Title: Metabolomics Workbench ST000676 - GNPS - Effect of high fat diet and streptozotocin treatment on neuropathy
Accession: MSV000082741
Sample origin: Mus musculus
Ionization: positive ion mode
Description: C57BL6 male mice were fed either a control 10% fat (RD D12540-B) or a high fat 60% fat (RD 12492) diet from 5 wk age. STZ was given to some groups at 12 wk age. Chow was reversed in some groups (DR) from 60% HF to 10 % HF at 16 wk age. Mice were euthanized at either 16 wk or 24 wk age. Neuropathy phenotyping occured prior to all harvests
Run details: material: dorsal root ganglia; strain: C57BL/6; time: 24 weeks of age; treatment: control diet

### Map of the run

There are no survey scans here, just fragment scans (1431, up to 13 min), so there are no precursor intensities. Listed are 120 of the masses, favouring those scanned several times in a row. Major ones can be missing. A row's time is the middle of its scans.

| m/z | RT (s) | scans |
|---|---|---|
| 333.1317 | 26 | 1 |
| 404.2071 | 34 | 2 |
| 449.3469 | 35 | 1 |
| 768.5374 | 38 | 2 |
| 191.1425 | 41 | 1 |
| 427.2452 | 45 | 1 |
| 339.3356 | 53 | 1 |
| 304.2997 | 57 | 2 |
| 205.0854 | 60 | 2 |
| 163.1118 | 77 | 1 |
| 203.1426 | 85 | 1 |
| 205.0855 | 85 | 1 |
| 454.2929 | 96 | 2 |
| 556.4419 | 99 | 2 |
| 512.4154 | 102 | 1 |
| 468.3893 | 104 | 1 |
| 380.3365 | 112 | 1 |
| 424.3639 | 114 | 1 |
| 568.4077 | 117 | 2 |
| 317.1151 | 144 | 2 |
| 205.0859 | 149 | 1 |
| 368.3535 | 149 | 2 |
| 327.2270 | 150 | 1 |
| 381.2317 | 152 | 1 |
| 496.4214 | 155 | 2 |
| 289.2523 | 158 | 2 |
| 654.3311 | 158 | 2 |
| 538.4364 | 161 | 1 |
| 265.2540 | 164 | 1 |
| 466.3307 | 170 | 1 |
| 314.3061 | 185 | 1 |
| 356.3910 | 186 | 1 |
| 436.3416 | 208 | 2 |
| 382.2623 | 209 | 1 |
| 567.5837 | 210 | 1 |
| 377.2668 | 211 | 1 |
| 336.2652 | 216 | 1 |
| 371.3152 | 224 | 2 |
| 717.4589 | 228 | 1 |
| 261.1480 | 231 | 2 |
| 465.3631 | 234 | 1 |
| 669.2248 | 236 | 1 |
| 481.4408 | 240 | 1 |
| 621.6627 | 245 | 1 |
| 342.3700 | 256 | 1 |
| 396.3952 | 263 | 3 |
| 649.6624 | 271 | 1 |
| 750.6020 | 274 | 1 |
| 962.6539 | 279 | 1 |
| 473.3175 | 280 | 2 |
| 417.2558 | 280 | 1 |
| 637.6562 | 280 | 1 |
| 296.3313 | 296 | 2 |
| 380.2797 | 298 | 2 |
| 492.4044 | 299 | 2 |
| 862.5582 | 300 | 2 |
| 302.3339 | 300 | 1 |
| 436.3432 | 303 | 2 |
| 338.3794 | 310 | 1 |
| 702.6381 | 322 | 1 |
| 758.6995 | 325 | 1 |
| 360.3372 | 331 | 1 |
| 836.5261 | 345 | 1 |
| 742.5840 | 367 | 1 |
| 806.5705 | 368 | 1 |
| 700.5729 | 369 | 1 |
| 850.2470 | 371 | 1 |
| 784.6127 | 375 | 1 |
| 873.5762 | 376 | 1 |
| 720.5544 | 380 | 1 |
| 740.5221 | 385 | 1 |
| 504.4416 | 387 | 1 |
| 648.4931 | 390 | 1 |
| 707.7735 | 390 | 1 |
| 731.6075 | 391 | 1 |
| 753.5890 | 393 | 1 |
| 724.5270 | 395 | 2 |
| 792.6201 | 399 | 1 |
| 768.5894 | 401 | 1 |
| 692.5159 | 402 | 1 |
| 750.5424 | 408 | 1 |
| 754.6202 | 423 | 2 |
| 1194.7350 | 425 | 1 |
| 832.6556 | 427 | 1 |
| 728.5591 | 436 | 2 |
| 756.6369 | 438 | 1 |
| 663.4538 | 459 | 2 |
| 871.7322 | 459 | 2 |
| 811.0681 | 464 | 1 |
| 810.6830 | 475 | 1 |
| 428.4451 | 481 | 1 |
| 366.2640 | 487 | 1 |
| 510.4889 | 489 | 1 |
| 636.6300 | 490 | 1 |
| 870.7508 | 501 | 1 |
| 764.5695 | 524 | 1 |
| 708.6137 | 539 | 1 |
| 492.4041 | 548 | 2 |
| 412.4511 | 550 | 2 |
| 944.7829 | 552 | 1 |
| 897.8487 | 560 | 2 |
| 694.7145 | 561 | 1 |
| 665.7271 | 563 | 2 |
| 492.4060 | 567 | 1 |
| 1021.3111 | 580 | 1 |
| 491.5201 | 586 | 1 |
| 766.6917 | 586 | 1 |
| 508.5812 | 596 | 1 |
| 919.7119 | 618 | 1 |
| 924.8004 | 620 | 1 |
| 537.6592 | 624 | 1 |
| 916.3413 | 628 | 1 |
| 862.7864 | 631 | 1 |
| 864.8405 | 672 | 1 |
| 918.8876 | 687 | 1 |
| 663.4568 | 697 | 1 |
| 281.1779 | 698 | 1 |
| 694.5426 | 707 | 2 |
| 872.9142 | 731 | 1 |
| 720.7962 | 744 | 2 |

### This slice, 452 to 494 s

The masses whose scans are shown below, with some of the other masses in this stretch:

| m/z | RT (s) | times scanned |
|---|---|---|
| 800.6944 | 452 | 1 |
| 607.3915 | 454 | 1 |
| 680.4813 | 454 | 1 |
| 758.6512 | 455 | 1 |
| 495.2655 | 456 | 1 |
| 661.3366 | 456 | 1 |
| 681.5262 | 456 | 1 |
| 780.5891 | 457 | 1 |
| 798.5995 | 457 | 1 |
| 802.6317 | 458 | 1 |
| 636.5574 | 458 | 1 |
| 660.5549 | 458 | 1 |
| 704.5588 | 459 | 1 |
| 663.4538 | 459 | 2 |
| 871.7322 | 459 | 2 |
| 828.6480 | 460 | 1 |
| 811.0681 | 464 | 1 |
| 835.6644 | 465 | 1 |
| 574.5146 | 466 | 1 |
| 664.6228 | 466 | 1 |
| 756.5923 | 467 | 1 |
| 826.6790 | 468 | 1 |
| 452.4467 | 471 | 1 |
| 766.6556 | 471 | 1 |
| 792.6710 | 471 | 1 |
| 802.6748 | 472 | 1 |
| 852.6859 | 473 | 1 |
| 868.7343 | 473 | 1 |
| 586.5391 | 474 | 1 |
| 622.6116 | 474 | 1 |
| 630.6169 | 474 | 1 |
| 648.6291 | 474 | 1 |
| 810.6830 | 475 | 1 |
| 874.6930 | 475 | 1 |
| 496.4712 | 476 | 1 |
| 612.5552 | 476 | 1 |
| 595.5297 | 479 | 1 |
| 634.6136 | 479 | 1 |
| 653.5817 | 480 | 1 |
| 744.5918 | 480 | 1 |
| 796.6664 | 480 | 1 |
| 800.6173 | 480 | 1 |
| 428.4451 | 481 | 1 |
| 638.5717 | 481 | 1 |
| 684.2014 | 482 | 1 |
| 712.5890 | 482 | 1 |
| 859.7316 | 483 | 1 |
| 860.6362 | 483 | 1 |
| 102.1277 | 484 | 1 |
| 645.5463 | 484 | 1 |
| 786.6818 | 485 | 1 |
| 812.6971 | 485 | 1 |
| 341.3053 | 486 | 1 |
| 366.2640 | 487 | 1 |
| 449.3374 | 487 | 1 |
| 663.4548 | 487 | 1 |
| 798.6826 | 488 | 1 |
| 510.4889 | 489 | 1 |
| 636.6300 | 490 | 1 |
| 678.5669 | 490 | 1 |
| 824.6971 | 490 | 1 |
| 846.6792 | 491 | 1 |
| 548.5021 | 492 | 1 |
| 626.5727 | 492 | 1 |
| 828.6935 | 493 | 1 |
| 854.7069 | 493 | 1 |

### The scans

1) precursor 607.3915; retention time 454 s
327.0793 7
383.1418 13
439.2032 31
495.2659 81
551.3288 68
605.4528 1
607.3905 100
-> Ion C38H56O4P+, likely [M+H]+ of C38H55O4P; structure open. (p = 0.87). Likely class: Organic phosphoric acids and derivatives.
Possible structures for C38H55O4P [M+H]+ (probability): CC(C)(C)c1ccc(OP(=O)(Oc2ccc(C(C)(C)C)cc2C(C)(C)C)Oc2ccc(C(C)(C)C)cc2C(C)(C)C)cc1 (in silico): 0.16; (2-tert-butylphenyl) bis(2,4-ditert-butylphenyl) phosphate, CC(C)(C)c1ccc(OP(=O)(Oc2ccccc2C(C)(C)C)Oc2ccc(C(C)(C)C)cc2C(C)(C)C)c(C(C)(C)C)c1: 0.04; other: 0.80
Peaks: 607.3905 = precursor; 551.3288 = C34H48O4P+ loss of C4H8; 495.2659 = C30H40O4P+ loss of C8H16; 439.2032 = C26H32O4P+ loss of C12H24; 383.1418 = C22H24O4P+

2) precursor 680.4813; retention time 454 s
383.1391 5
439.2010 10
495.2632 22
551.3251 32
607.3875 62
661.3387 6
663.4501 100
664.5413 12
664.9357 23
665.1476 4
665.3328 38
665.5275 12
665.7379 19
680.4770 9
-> Tentatively Tris(2,4-di-tert-butylphenyl)phosphate, CC(C)(C)c1ccc(OP(=O)(Oc2ccc(C(C)(C)C)cc2C(C)(C)C)Oc2ccc(C(C)(C)C)cc2C(C)(C)C)c(C(C)(C)C)c1 (C42H63O4P, [M+NH4]+). (p = 0.58). Likely class: Organic phosphoric acids and derivatives.
Possible structures for C42H63O4P [M+NH4]+ (probability): Tris(2,4-di-tert-butylphenyl)phosphate, CC(C)(C)c1ccc(OP(=O)(Oc2ccc(C(C)(C)C)cc2C(C)(C)C)Oc2ccc(C(C)(C)C)cc2C(C)(C)C)c(C(C)(C)C)c1: 0.58; tris(3,5-ditert-butylphenyl) phosphate, CC(C)(C)c1cc(OP(=O)(Oc2cc(C(C)(C)C)cc(C(C)(C)C)c2)Oc2cc(C(C)(C)C)cc(C(C)(C)C)c2)cc(C(C)(C)C)c1: 0.04; other: 0.38
Peaks: 680.4770 = precursor; 663.4501 = C42H64O4P+ loss of NH3; 607.3875 = C38H56O4P+ loss of C4H11N; 551.3251 = C34H48O4P+ loss of C8H19N; 495.2632 = C30H40O4P+ loss of C12H27N; 439.2010 = C26H32O4P+; 383.1391 = C22H24O4P+

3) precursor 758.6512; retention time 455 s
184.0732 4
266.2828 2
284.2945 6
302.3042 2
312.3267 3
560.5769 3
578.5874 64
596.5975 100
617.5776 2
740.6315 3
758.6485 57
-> Likely the lipid HexCer 38:0;O2 (C44H87NO8, [M+H]+). (p = 0.85).
Peaks: 758.6485 = precursor; 596.5975 = C38H78NO3+ loss of C6H10O5; 578.5874 = C38H76NO2+ loss of C6H12O6; 284.2945 = C18H38NO+

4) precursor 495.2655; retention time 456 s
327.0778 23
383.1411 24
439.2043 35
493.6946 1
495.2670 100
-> Tentatively tris(4-tert-butylphenyl) phosphate, CC(C)(C)c1ccc(OP(=O)(Oc2ccc(C(C)(C)C)cc2)Oc2ccc(C(C)(C)C)cc2)cc1 (C30H39O4P, [M+H]+). (p = 0.52). Likely class: Organic phosphoric acids and derivatives.
Possible structures for C30H39O4P [M+H]+ (probability): tris(4-tert-butylphenyl) phosphate, CC(C)(C)c1ccc(OP(=O)(Oc2ccc(C(C)(C)C)cc2)Oc2ccc(C(C)(C)C)cc2)cc1: 0.52; Tris(tert-butylphenyl) phosphate, CC(C)(C)c1ccccc1OP(=O)(Oc1ccccc1C(C)(C)C)Oc1ccccc1C(C)(C)C: 0.09; tris[4-(2-methylpropyl)phenyl] phosphate, CC(C)Cc1ccc(OP(=O)(Oc2ccc(CC(C)C)cc2)Oc2ccc(CC(C)C)cc2)cc1: 0.06; other: 0.33
Peaks: 495.2670 = precursor; 439.2043 = C26H32O4P+ loss of C4H8; 383.1411 = C22H24O4P+ loss of C8H16; 327.0778 = C18H16O4P+ loss of C12H24

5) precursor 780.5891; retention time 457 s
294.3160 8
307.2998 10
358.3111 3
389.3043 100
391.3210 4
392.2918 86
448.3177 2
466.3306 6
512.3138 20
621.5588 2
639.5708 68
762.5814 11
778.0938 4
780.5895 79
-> Tentatively the lipid PE O-40:5 (C45H82NO7P, [M+H]+). (p = 0.52).
Peaks: 780.5895 = precursor; 762.5814 = C45H81NO6P+ loss of H2O; 639.5708 = C43H75O3+ loss of C2H8NO4P; 512.3138 = C27H47NO6P+; 466.3306 = C23H49NO6P+; 392.2918 = C20H43NO4P+; 389.3043 = C25H41O3+; 307.2998 = C21H39O+; 294.3160 = C20H40N+

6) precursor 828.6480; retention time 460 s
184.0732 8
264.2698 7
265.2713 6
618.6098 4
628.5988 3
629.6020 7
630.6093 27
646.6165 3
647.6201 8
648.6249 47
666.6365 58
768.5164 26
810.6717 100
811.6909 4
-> Ion formula probably C47H91NO8P+. This scan alone may not settle the call. (p = 0.69).
Peaks: 666.6365 = C42H84NO4+ loss of C5H7O4P; 264.2698 = C18H34N+; 184.0732 = C5H15NO4P+

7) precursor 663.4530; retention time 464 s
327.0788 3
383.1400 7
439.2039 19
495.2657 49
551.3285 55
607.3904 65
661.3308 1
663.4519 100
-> Elutes with scan 2, and the two masses fit one molecule, C42H63O4P, as [M+NH4]+ there and [M+H]+ here. Putatively Tris(2,4-di-tert-butylphenyl)phosphate (C42H63O4P, [M+H]+): CC(C)(C)c1ccc(OP(=O)(Oc2ccc(C(C)(C)C)cc2C(C)(C)C)Oc2ccc(C(C)(C)C)cc2C(C)(C)C)c(C(C)(C)C)c1. Compound class: Organic acids and derivatives > Organic phosphoric acids and derivatives.
Peaks: 663.4519 = precursor; 607.3904 = C38H56O4P+ loss of C4H8; 551.3285 = C34H48O4P+ loss of C8H16; 495.2657 = C30H40O4P+ loss of C12H24; 439.2039 = C26H32O4P+; 383.1400 = C22H24O4P+

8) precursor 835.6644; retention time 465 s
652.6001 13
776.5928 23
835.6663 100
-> [M+Na]+ of SM 42:2;O2, C47H93N2O6P. (p = 0.95).
Peaks: 835.6663 = precursor; 776.5928 = C44H84NNaO6P+ loss of C3H9N

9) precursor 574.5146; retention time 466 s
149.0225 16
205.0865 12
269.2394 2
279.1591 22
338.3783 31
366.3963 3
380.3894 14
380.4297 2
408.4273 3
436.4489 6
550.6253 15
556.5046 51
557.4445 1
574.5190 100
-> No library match. Formula candidates: C32H68N3O5+, score 0.21. Precursor loses H2O to 556.5046.

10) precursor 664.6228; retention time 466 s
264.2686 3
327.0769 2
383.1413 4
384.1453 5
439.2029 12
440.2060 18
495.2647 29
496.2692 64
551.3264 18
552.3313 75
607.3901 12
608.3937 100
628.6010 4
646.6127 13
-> Ion formula probably C42H82NO4+. Some main peaks are unassigned, so the spectrum may be mixed.

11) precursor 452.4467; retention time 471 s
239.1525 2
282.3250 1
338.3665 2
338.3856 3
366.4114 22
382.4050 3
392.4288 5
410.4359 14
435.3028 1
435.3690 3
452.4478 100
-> Ion formula probably C29H58NO2+. (p = 0.72).
Peaks: 452.4478 = precursor; 410.4359 = C27H56NO+ loss of C2H2O; 382.4050 = C25H52NO+ loss of C4H6O; 366.4114 = C25H52N+ loss of C4H6O2

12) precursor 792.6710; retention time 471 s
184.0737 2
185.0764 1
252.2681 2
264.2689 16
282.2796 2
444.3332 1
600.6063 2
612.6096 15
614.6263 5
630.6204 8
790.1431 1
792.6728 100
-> Likely the lipid HexCer 42:2;O2 (C48H91NO8, [M+H-H2O]+). (p = 0.78).
Peaks: 792.6728 = precursor; 630.6204 = C42H80NO2+ loss of C6H10O5; 614.6263 = C42H80NO+ loss of C6H10O6; 612.6096 = C42H78NO+ loss of C6H12O6; 600.6063 = C41H78NO+ loss of C7H12O6; 444.3332 = C24H46NO6+; 282.2796 = C18H36NO+; 264.2689 = C18H34N+; 252.2681 = C17H34N+

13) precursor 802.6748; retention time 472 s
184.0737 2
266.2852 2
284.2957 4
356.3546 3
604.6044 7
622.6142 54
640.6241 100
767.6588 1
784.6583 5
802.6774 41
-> Likely the lipid HexCer 40:0;O3 (C46H91NO9, [M+H]+). (p = 0.80).
Peaks: 802.6774 = precursor; 640.6241 = C40H82NO4+ loss of C6H10O5; 622.6142 = C40H80NO3+ loss of C6H12O6; 604.6044 = C40H78NO2+ loss of C6H14O7

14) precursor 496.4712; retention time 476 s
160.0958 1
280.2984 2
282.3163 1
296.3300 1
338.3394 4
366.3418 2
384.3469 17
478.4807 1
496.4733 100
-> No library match. Formula candidates: C31H62NO3+, score 0.63. If right, neutral C31H61NO3, [M+H]+. Assuming C31H62NO3+: fragments: 384.3469 C23H46NO3+, 296.3300 C20H42N+, 282.3163 C19H40N+, 280.2984 C19H38N+.

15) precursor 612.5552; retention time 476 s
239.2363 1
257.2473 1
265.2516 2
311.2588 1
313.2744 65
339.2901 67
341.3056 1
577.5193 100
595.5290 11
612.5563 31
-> Level 3: DG 16:0_18:1 | C37H70O5 | [M+NH4]+.
Peaks: 612.5563 = precursor; 595.5290 = C37H71O5+ loss of NH3; 577.5193 = C37H69O4+ loss of H2O + NH3; 339.2901 = C21H39O3+; 313.2744 = C19H37O3+

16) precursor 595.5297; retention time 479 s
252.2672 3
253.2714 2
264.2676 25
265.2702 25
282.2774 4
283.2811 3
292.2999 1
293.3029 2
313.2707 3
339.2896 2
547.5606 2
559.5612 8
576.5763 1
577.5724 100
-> Elutes with scan 15, and the two masses fit one molecule, C37H70O5, as [M+NH4]+ there and [M+H]+ here. So this ion is probably C37H71O5+.

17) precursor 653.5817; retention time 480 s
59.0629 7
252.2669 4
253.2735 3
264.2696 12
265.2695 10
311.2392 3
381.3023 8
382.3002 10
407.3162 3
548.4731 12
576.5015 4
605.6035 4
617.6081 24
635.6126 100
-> Ion formula probably C39H77N2O5+. Another ion of the same compound would help confirm this.

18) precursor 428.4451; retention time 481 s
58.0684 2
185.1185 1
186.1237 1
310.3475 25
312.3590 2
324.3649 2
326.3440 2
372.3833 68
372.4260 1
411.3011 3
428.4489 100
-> Ion C27H58NO2+, likely [M]+ of C27H58NO2; structure open. (p = 0.77).
Peaks: 428.4489 = precursor; 372.3833 = C23H50NO2+ loss of C4H8; 310.3475 = C21H44N+ loss of C6H14O2

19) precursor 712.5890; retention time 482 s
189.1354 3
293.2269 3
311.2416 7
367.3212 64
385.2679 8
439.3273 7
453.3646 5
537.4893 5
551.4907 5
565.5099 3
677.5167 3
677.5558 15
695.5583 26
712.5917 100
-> Ion formula probably C45H78NO5+.
Peaks: 712.5917 = precursor; 695.5583 = C45H75O5+ loss of NH3; 537.4893 = C34H65O4+ loss of C11H13NO; 439.3273 = C25H45NO5+•; 367.3212 = C23H43O3+; 293.2269 = C22H29+

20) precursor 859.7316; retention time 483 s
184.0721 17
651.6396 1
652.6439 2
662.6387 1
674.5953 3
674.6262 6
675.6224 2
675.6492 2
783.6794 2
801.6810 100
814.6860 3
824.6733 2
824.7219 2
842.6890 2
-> Ion formula probably C49H100N2O7P+. This scan alone may not settle the call. (p = 0.70).
Peaks: 801.6810 = C46H94N2O6P+ loss of C3H6O

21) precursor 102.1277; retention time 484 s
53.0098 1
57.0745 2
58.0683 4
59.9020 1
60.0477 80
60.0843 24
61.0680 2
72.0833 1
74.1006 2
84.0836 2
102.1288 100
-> Ion formula probably C6H16N+.

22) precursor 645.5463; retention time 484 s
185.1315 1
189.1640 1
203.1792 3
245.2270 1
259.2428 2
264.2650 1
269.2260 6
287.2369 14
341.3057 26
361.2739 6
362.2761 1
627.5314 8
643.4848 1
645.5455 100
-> Ion formula probably C41H73O5+.
Peaks: 645.5455 = precursor; 627.5314 = C41H71O4+ loss of H2O; 361.2739 = C23H37O3+; 341.3057 = C21H41O3+; 287.2369 = C20H31O+; 269.2260 = C20H29+; 259.2428 = C19H31+; 245.2270 = C18H29+; 203.1792 = C15H23+; 189.1640 = C14H21+

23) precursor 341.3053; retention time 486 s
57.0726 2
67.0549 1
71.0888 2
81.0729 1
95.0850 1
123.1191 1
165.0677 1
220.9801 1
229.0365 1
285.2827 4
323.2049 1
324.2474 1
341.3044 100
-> Ion formula probably C21H41O3+.

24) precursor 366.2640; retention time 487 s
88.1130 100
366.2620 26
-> Ion formula probably C21H36NO4+. This scan alone may not settle the call. (p = 0.84).
Peaks: 366.2620 = precursor; 88.1130 = C5H14N+

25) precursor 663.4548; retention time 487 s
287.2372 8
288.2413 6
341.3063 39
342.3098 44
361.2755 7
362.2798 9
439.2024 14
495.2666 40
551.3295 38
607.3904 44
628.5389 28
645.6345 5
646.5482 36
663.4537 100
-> Likely Tris(2,4-di-tert-butylphenyl)phosphate, CC(C)(C)c1ccc(OP(=O)(Oc2ccc(C(C)(C)C)cc2C(C)(C)C)Oc2ccc(C(C)(C)C)cc2C(C)(C)C)c(C(C)(C)C)c1 or a close isomer (C42H63O4P, [M+H]+).

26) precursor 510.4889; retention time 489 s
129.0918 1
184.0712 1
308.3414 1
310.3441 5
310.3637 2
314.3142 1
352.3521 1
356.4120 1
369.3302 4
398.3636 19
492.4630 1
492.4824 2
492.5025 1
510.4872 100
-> Ion formula probably C32H64NO3+. (p = 0.76).
Peaks: 510.4872 = precursor; 398.3636 = C24H48NO3+ loss of C8H16; 129.0918 = C7H13O2+

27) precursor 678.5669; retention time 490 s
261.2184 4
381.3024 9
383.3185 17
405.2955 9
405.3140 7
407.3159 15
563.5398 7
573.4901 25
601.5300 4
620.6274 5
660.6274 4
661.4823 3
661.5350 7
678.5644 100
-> The ion is C41H76NO6+. (p = 0.96). Likely class: Glycerolipids. This scan alone may not settle the call.
Peaks: 678.5644 = precursor; 563.5398 = C37H71O3+ loss of C4H5NO3; 407.3159 = C25H43O4+; 381.3024 = C23H41O4+

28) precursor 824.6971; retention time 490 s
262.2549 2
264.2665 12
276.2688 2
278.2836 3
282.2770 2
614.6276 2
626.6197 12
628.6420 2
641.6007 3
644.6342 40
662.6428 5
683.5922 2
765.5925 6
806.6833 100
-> [M+H]+ of HexCer 43:2;O2, C49H93NO8. (p = 0.99).
Peaks: 806.6833 = C49H92NO7+ loss of H2O; 662.6428 = C43H84NO3+ loss of C6H10O5; 644.6342 = C43H82NO2+ loss of C6H12O6

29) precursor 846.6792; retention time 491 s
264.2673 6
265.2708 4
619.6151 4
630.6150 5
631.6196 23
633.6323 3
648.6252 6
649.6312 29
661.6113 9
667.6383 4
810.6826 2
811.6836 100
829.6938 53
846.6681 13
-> Comes out with scan 28, and the two masses fit one molecule, C49H93NO8, as [M+H]+ there and [M+Na]+ here. That would make the ion C49H93NNaO8+.

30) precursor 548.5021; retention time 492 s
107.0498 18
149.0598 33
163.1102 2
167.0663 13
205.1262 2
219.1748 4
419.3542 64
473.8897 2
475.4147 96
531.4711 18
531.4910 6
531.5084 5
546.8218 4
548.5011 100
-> Likely Irganox 1076, CCCCCCCCCCCCCCCCCCOC(=O)CCc1cc(C(C)(C)C)c(O)c(C(C)(C)C)c1 or a close isomer (C35H62O3, [M+NH4]+). (p = 0.77). Likely class: Fatty Acyls.
Peaks: 548.5011 = precursor; 475.4147 = C31H55O3+ loss of C4H11N; 419.3542 = C27H47O3+ loss of C8H19N; 219.1748 = C15H23O+; 149.0598 = C9H9O2+; 107.0498 = C7H7O+

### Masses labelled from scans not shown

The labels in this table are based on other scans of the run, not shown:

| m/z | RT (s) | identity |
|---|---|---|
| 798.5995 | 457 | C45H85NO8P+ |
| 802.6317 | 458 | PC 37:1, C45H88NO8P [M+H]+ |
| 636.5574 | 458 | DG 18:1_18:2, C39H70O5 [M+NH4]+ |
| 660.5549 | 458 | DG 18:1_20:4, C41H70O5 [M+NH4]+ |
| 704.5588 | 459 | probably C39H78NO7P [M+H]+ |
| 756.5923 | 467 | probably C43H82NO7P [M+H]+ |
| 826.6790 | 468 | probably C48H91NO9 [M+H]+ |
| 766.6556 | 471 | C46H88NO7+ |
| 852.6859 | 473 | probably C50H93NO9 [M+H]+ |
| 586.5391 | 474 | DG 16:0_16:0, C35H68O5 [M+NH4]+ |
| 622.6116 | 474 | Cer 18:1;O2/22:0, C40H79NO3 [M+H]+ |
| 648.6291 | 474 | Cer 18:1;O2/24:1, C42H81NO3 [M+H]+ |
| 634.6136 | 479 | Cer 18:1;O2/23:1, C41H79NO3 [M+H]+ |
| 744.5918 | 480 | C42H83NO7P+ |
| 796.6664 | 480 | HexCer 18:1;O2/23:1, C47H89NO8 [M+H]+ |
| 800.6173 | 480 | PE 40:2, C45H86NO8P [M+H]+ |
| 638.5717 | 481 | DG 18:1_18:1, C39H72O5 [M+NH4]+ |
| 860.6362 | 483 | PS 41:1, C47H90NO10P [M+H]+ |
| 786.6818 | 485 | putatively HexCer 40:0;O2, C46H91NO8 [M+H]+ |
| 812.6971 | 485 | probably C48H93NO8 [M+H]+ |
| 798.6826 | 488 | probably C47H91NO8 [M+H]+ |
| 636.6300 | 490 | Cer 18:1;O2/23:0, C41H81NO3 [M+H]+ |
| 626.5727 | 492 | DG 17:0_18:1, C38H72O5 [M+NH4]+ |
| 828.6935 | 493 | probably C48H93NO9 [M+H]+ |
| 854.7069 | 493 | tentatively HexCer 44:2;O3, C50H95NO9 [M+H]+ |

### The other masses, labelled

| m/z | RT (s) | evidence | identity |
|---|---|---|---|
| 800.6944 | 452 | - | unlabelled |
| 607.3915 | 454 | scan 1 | probably C38H55O4P [M+H]+ |
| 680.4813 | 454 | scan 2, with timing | probably [M+NH4]+ of the molecule that gives 663.4538 (putatively Tris(2,4-di-tert-butylphenyl)phosphate), usually a lab contaminant |
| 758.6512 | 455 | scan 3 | likely HexCer 38:0;O2, C44H87NO8 [M+H]+ |
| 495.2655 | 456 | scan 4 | tentatively tris(4-tert-butylphenyl) phosphate, C30H39O4P [M+H]+, usually a lab contaminant |
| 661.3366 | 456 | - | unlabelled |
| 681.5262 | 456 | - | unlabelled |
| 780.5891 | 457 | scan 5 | tentatively PE O-40:5, C45H82NO7P [M+H]+ |
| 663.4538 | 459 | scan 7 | putatively Tris(2,4-di-tert-butylphenyl)phosphate, C42H63O4P [M+H]+, usually a lab contaminant |
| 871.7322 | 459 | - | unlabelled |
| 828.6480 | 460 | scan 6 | tentatively C47H91NO8P+ |
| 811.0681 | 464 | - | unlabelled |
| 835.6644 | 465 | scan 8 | SM 42:2;O2, C47H93N2O6P [M+Na]+ |
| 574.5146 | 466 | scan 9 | unlabelled |
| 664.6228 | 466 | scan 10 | tentatively C42H82NO4+ (the spectrum may be mixed) |
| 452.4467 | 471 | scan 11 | tentatively C29H58NO2+ |
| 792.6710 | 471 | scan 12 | likely HexCer 42:2;O2, C48H91NO8 [M+H-H2O]+ |
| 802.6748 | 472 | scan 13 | likely HexCer 40:0;O3, C46H91NO9 [M+H]+ |
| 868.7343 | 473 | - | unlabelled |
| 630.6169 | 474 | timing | probably [M+H-H2O]+ of the molecule that gives 648.6291 (Cer 18:1;O2/24:1) |
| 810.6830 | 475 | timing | probably [M+H]+ of the molecule that gives 792.6710 (likely HexCer 42:2;O2) |
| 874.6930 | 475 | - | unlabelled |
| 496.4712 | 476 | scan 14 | unlabelled |
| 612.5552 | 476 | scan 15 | DG 16:0_18:1, C37H70O5 [M+NH4]+ |
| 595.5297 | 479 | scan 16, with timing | probably [M+H]+ of the molecule that gives 612.5552 (DG 16:0_18:1) |
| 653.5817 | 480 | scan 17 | tentatively C39H77N2O5+ |
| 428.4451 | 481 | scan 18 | probably C27H58NO2 [M]+ |
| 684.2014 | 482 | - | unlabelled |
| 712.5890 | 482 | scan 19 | tentatively C45H78NO5+ |
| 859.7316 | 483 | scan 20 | tentatively C49H100N2O7P+ |
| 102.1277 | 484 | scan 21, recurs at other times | tentatively C6H16N+ (perhaps background, or a peak's tail) |
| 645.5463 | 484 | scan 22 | tentatively C41H73O5+ |
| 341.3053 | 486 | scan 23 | tentatively C21H41O3+ |
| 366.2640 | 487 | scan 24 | tentatively C21H36NO4+ |
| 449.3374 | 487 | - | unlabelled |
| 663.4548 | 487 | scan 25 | likely Tris(2,4-di-tert-butylphenyl)phosphate or an isomer, C42H63O4P [M+H]+, usually a lab contaminant |
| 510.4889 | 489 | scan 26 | tentatively C32H64NO3+ |
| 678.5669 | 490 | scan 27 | probably C41H76NO6+ |
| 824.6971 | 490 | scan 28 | HexCer 43:2;O2, C49H93NO8 [M+H]+ |
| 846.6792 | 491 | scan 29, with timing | probably [M+Na]+ of the molecule that gives 824.6971 (HexCer 43:2;O2) |
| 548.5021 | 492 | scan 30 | likely Irganox 1076 or an isomer, C35H62O3 [M+NH4]+, usually a lab contaminant |

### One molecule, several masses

- At 459 s, 2 masses probably come from one molecule, putatively Tris(2,4-di-tert-butylphenyl)phosphate (C42H63O4P), usually a lab contaminant: 663.4538 [M+H]+ and 680.4813 [M+NH4]+.
- At 471 s, 2 masses probably come from one molecule, likely HexCer 42:2;O2 (C48H91NO8): 792.6710 [M+H-H2O]+ and 810.6830 [M+H]+.
- At 474 s, 2 masses probably come from one molecule, Cer 18:1;O2/24:1 (C42H81NO3): 648.6291 [M+H]+ and 630.6169 [M+H-H2O]+.
- At 476 s, 2 masses probably come from one molecule, DG 16:0_18:1 (C37H70O5): 612.5552 [M+NH4]+ and 595.5297 [M+H]+.
- At 490 s, 2 masses probably come from one molecule, HexCer 43:2;O2 (C49H93NO8): 824.6971 [M+H]+ and 846.6792 [M+Na]+.